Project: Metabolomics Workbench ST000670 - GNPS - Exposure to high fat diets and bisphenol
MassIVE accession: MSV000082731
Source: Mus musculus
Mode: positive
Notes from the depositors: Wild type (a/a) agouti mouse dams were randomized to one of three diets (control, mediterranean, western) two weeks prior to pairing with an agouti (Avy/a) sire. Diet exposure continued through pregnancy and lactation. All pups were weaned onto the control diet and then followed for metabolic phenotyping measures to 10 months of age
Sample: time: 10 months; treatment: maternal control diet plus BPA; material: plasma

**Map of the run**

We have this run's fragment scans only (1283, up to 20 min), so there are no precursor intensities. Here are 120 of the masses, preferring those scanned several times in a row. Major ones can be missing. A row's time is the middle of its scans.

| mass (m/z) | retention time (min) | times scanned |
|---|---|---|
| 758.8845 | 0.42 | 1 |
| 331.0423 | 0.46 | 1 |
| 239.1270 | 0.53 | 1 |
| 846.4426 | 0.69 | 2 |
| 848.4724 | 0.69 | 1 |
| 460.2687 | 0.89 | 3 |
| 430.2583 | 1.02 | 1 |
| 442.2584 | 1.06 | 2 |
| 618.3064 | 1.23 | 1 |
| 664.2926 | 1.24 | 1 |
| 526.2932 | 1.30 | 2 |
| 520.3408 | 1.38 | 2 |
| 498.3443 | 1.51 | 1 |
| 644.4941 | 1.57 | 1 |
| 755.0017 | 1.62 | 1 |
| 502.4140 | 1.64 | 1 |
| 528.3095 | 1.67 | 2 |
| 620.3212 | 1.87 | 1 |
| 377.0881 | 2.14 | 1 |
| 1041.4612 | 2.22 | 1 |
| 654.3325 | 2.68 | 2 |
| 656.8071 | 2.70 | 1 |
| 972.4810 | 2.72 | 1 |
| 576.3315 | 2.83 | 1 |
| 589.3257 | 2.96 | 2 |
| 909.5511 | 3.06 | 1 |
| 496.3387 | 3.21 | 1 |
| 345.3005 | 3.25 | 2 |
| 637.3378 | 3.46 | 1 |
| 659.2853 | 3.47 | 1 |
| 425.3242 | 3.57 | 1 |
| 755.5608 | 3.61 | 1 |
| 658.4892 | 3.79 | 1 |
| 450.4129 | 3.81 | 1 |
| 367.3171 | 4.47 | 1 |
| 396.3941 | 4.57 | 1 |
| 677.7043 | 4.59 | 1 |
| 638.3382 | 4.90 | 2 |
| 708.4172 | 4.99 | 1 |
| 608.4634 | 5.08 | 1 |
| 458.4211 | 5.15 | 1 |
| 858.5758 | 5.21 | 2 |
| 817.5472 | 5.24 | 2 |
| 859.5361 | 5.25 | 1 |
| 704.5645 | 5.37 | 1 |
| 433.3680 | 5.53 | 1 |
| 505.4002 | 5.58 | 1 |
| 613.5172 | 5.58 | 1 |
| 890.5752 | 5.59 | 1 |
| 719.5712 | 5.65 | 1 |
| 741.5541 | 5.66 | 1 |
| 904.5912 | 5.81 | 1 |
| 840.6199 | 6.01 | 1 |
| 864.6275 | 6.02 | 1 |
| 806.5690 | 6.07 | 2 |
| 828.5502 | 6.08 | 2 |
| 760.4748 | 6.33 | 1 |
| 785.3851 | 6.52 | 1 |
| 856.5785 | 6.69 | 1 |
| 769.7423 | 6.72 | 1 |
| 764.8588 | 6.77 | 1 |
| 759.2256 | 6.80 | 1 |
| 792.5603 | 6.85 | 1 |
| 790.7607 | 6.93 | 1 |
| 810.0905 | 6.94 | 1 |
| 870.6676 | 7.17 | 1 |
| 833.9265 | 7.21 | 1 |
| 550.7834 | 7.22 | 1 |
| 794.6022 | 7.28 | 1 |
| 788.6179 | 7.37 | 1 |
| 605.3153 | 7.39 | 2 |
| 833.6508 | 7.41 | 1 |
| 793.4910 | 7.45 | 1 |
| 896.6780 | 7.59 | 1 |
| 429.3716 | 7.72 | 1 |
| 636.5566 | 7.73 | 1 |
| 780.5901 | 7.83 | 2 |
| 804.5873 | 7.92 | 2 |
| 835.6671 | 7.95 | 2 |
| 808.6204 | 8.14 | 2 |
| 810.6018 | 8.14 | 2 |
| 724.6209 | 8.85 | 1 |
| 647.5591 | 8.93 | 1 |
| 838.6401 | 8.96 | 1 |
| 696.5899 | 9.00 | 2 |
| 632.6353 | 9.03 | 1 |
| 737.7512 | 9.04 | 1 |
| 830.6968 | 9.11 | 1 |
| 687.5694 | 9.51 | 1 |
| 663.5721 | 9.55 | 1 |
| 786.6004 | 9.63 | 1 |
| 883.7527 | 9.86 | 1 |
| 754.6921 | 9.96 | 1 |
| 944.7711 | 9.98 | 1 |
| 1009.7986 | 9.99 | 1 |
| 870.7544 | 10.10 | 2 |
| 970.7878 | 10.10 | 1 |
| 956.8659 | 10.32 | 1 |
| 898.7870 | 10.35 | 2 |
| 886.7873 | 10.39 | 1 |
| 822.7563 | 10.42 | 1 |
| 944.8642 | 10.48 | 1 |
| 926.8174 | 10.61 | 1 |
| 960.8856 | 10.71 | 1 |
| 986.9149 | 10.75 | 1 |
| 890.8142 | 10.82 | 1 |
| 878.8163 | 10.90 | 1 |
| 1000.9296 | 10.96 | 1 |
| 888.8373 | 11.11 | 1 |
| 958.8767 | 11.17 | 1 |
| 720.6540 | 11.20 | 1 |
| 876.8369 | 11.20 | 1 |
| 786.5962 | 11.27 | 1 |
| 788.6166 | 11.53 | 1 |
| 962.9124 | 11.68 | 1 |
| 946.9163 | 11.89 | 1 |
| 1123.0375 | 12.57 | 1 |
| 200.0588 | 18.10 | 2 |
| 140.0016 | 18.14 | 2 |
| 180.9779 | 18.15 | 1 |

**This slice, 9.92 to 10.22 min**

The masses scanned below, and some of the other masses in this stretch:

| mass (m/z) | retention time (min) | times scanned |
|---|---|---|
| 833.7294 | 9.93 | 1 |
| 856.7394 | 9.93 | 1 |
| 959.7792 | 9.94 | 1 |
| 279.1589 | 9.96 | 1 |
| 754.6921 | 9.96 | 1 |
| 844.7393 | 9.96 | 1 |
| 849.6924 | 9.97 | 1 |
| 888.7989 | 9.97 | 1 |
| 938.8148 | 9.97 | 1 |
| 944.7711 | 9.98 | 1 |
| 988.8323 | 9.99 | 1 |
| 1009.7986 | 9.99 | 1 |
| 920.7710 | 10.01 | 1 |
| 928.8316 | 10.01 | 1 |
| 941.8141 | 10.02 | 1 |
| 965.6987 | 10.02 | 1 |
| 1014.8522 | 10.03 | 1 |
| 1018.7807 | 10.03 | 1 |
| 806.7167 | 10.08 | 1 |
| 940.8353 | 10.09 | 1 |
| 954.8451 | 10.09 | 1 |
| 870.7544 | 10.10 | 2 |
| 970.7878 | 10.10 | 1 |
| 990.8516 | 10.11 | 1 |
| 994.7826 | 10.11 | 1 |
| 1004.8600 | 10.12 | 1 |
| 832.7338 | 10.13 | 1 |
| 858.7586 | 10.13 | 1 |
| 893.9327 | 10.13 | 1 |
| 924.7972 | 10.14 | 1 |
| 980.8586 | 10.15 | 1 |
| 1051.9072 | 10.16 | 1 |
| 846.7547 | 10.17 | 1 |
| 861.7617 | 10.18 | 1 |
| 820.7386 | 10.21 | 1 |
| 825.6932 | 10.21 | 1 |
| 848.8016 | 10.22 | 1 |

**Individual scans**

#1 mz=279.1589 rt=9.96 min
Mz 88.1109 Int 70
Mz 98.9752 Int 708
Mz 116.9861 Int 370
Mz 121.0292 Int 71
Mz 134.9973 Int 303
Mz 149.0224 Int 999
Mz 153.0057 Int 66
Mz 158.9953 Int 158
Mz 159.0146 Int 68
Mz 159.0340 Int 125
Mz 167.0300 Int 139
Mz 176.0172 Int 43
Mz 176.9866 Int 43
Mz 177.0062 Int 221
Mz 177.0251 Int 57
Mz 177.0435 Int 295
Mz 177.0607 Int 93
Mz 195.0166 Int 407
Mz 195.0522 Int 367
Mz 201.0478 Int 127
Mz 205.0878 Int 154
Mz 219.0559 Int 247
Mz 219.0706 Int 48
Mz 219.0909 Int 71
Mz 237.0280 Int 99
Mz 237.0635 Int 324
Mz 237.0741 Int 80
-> Composition C16H23O4+; not identified further. Much of the strong signal is not assigned to this ion.

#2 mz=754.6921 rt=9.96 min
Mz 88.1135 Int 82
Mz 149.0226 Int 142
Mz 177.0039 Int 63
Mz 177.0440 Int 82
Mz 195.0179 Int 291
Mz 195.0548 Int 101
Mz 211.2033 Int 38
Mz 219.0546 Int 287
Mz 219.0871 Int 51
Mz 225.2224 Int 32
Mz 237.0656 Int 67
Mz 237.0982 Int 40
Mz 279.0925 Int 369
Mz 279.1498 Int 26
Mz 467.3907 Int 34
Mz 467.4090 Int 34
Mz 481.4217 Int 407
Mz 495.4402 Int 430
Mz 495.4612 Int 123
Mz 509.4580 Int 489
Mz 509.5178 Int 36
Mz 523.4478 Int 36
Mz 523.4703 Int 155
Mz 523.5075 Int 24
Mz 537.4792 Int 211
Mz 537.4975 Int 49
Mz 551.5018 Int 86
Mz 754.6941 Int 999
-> Composition C46H92NO6+; not identified further.

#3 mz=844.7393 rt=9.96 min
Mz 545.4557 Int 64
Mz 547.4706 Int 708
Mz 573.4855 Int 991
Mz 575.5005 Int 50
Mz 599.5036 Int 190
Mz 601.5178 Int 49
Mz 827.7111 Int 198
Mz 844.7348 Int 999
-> [M+NH4]+ of TG 50:4, C53H94O6 (rule-based lipid annotation).
Assigned peaks: 545.4557 C35H61O4+; 547.4706 C35H63O4+; 573.4855 C37H65O4+; 599.5036 C39H67O4+; 601.5178 C39H69O4+; 827.7111 C53H95O6+ (NH3 lost); 844.7348 precursor

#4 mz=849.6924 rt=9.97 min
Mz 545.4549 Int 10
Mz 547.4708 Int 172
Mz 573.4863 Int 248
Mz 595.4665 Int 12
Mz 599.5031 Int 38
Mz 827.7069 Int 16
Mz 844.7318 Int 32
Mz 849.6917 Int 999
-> Appears at about the same time as scan 3, and together they fit one molecule, C53H94O6, as [M+NH4]+ there and [M+Na]+ here. The ion is then C53H94NaO6+.

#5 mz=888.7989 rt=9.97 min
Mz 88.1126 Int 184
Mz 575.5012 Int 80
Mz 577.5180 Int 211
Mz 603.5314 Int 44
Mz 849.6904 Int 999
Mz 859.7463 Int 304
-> Composition C56H106NO6+; not identified further. This scan alone may not settle the call.

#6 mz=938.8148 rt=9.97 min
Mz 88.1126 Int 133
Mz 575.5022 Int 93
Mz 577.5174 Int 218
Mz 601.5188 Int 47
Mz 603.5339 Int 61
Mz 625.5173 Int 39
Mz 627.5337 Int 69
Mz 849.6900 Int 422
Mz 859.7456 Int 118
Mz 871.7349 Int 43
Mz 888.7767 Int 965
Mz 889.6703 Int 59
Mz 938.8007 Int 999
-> Ion formula probably C60H108NO6+.
Assigned peaks: 575.5022 C37H67O4+; 577.5174 C37H69O4+; 601.5188 C39H69O4+; 603.5339 C39H71O4+; 625.5173 C41H69O4+; 627.5337 C41H71O4+; 859.7456 C57H97NO4+•; 888.7767 C59H102NO4+

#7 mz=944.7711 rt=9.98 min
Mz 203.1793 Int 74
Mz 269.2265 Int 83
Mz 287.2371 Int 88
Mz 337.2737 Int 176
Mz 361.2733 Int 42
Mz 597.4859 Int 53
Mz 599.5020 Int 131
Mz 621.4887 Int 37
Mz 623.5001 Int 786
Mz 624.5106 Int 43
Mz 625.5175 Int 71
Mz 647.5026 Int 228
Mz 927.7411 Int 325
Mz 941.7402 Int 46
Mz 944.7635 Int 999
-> [M+NH4]+ of TG 58:10, C61H98O6 (rule-based lipid annotation).
Assigned peaks: 203.1793 C15H23+; 269.2265 C20H29+; 287.2371 C20H31O+; 337.2737 C21H37O3+; 361.2733 C23H37O3+; 597.4859 C39H65O4+; 599.5020 C39H67O4+; 621.4887 C41H65O4+; 625.5175 C41H69O4+; 647.5026 C43H67O4+; 927.7411 C61H99O6+ (NH3 lost); 944.7635 precursor

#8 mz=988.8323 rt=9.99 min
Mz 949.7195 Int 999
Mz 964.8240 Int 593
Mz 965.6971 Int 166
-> Ion formula probably C64H110NO6+.

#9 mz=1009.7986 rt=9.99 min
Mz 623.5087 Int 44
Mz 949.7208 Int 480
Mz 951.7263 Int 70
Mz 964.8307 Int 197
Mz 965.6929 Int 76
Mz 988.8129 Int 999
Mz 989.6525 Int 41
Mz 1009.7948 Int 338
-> Ion formula probably C65H105N2O6+. This ion alone may not settle the call. Much of the strong signal is not assigned to this ion.

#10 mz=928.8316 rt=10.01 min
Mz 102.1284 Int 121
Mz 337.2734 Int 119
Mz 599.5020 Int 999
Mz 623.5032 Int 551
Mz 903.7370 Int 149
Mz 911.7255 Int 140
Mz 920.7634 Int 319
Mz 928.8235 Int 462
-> Ion formula probably C59H110NO6+.
Assigned peaks: 337.2734 C21H37O3+; 599.5020 C39H67O4+; 928.8235 precursor

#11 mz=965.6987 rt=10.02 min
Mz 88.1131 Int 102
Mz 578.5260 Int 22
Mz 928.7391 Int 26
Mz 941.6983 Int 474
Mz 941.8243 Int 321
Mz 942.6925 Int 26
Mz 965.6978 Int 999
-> Appears at about the same time as scan 7, and together they fit one molecule, C61H98O6, as [M+NH4]+ there and [M+K]+ here. That would make the ion C61H98KO6+.

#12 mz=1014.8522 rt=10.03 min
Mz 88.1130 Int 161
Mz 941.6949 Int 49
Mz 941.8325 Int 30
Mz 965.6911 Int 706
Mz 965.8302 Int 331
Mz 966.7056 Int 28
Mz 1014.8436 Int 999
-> Ion formula probably C66H112NO6+. This scan alone may not settle the call.

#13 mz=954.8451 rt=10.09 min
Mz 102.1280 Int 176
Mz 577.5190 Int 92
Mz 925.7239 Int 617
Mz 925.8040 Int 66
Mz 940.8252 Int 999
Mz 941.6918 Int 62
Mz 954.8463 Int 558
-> Ion formula probably C61H112NO6+. This scan alone may not settle the call.

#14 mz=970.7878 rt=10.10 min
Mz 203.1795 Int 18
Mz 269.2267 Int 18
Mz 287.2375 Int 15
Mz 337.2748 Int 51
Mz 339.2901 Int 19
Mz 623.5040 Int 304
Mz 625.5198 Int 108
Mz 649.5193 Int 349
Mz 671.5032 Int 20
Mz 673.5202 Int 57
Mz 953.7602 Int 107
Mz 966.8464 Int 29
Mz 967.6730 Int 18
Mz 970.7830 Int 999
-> Level 3: TG 60:11 | C63H100O6 | [M+NH4]+. Sum composition; the individual chains are not resolved.
Assigned peaks: 203.1795 C15H23+; 269.2267 C20H29+; 287.2375 C20H31O+; 337.2748 C21H37O3+; 339.2901 C21H39O3+; 623.5040 C41H67O4+; 625.5198 C41H69O4+; 649.5193 C43H69O4+; 671.5032 C45H67O4+; 673.5202 C45H69O4+; 953.7602 C63H101O6+ (NH3 lost); 970.7830 precursor

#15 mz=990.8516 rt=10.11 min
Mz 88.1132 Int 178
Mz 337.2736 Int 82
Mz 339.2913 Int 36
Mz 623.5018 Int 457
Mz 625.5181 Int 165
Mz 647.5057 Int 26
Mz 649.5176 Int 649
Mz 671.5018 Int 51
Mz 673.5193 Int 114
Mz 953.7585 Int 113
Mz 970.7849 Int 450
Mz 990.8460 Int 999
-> Ion formula probably C64H112NO6+.
Assigned peaks: 337.2736 C21H37O3+; 339.2913 C21H39O3+; 623.5018 C41H67O4+; 625.5181 C41H69O4+; 647.5057 C43H67O4+; 649.5176 C43H69O4+; 990.8460 precursor

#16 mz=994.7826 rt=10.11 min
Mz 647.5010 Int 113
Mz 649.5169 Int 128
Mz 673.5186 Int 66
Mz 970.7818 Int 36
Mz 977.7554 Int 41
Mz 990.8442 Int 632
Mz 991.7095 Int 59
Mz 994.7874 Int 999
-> Composition C65H104NO6+; not identified further.

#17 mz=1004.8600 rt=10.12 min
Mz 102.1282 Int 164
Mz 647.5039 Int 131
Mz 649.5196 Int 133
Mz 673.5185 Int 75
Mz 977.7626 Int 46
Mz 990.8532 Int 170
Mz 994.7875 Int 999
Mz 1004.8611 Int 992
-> Ion formula probably C65H114NO6+.

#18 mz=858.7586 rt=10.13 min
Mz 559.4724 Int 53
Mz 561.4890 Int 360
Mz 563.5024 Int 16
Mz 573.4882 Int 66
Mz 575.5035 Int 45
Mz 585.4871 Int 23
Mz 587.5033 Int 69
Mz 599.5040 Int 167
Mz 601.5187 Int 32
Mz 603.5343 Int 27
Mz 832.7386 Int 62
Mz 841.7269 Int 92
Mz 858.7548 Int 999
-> Level 3: TG 51:4 | C54H96O6 | [M+NH4]+. Only the total of carbons and double bonds is known.
Assigned peaks: 559.4724 C36H63O4+; 561.4890 C36H65O4+; 563.5024 C36H67O4+; 573.4882 C37H65O4+; 575.5035 C37H67O4+; 585.4871 C38H65O4+; 587.5033 C38H67O4+; 599.5040 C39H67O4+; 601.5187 C39H69O4+; 603.5343 C39H71O4+; 832.7386 C52H98NO6+ (C2H2 lost); 841.7269 C54H97O6+ (NH3 lost); 858.7548 precursor

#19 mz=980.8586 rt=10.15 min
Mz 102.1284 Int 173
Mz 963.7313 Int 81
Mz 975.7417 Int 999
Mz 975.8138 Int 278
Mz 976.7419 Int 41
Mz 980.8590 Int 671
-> Ion formula probably C63H114NO6+. This scan alone may not settle the call. Much of the strong signal is not assigned to this ion.

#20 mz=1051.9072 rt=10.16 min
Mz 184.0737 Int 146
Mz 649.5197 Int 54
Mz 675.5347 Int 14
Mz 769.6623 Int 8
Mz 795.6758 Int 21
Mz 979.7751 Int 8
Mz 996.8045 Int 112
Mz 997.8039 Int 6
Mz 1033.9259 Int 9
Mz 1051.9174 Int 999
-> Ion formula probably C63H124N2O7P+.
Assigned peaks: 184.0737 C5H15NO4P+; 675.5347 C38H76O7P+; 769.6623 C45H90N2O5P+; 795.6758 C47H92N2O5P+; 1051.9174 precursor

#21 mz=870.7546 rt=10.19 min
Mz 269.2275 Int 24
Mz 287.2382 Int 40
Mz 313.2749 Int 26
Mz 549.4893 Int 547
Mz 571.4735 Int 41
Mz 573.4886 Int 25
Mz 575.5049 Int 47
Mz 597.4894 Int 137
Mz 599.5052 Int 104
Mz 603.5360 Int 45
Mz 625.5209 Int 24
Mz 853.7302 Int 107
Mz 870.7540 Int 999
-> triacylglycerol; TG 52:5; C55H96O6; [M+NH4]+. Sum composition; the individual chains are not resolved.
Assigned peaks: 269.2275 C20H29+; 287.2382 C20H31O+; 313.2749 C19H37O3+; 549.4893 C35H65O4+; 571.4735 C37H63O4+; 573.4886 C37H65O4+; 575.5049 C37H67O4+; 597.4894 C39H65O4+; 599.5052 C39H67O4+; 603.5360 C39H71O4+; 625.5209 C41H69O4+; 853.7302 C55H97O6+ (NH3 lost); 870.7540 precursor

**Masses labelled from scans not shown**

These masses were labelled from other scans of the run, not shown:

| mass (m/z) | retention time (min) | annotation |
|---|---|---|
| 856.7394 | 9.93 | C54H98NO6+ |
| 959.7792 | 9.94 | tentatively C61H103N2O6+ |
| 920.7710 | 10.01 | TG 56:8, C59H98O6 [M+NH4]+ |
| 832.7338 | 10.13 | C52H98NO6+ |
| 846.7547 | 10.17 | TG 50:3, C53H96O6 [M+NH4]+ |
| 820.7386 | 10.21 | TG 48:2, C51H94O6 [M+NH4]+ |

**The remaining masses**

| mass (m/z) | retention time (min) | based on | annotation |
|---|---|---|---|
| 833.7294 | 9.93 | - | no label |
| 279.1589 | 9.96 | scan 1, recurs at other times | probably C16H23O4+ (the spectrum may be mixed) (perhaps background, or a peak's tail) |
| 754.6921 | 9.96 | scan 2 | probably C46H92NO6+ |
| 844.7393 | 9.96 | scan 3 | TG 50:4, C53H94O6 [M+NH4]+ |
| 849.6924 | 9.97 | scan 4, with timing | probably [M+Na]+ of the molecule that gives 844.7393 (TG 50:4) |
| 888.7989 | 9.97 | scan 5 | probably C56H106NO6+ |
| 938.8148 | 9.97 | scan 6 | tentatively C60H108NO6+ |
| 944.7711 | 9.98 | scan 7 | TG 58:10, C61H98O6 [M+NH4]+ |
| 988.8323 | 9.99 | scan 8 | tentatively C64H110NO6+ |
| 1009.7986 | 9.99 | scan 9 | tentatively C65H105N2O6+ (the spectrum may be mixed) |
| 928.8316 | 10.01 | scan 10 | tentatively C59H110NO6+ |
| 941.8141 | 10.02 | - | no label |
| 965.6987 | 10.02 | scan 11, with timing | probably [M+K]+ of the molecule that gives 944.7711 (TG 58:10) |
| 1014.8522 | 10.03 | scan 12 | tentatively C66H112NO6+ |
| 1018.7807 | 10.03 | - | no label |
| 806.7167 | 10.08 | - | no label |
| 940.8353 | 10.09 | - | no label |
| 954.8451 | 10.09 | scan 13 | tentatively C61H112NO6+ |
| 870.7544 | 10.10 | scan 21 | TG 52:5, C55H96O6 [M+NH4]+ |
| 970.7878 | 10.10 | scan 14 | TG 60:11, C63H100O6 [M+NH4]+ |
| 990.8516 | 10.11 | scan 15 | tentatively C64H112NO6+ |
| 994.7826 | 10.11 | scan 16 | probably C65H104NO6+ |
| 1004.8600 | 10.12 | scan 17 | tentatively C65H114NO6+ |
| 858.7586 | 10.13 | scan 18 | TG 51:4, C54H96O6 [M+NH4]+ |
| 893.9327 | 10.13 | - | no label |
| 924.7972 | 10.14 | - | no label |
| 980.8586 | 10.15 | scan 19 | tentatively C63H114NO6+ (the spectrum may be mixed) |
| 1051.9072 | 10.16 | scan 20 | tentatively C63H124N2O7P+ |
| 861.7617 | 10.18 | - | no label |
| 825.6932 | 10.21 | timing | probably [M+Na]+ of the molecule that gives 820.7386 (TG 48:2) |
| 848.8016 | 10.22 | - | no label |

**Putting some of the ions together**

- At 9.96 min, 2 masses probably come from one molecule, TG 50:4 (C53H94O6): 844.7393 [M+NH4]+ and 849.6924 [M+Na]+.
- At 9.98 min, 2 masses probably come from one molecule, TG 58:10 (C61H98O6): 944.7711 [M+NH4]+ and 965.6987 [M+K]+.
- At 10.21 min, 2 masses probably come from one molecule, TG 48:2 (C51H94O6): 820.7386 [M+NH4]+ and 825.6932 [M+Na]+.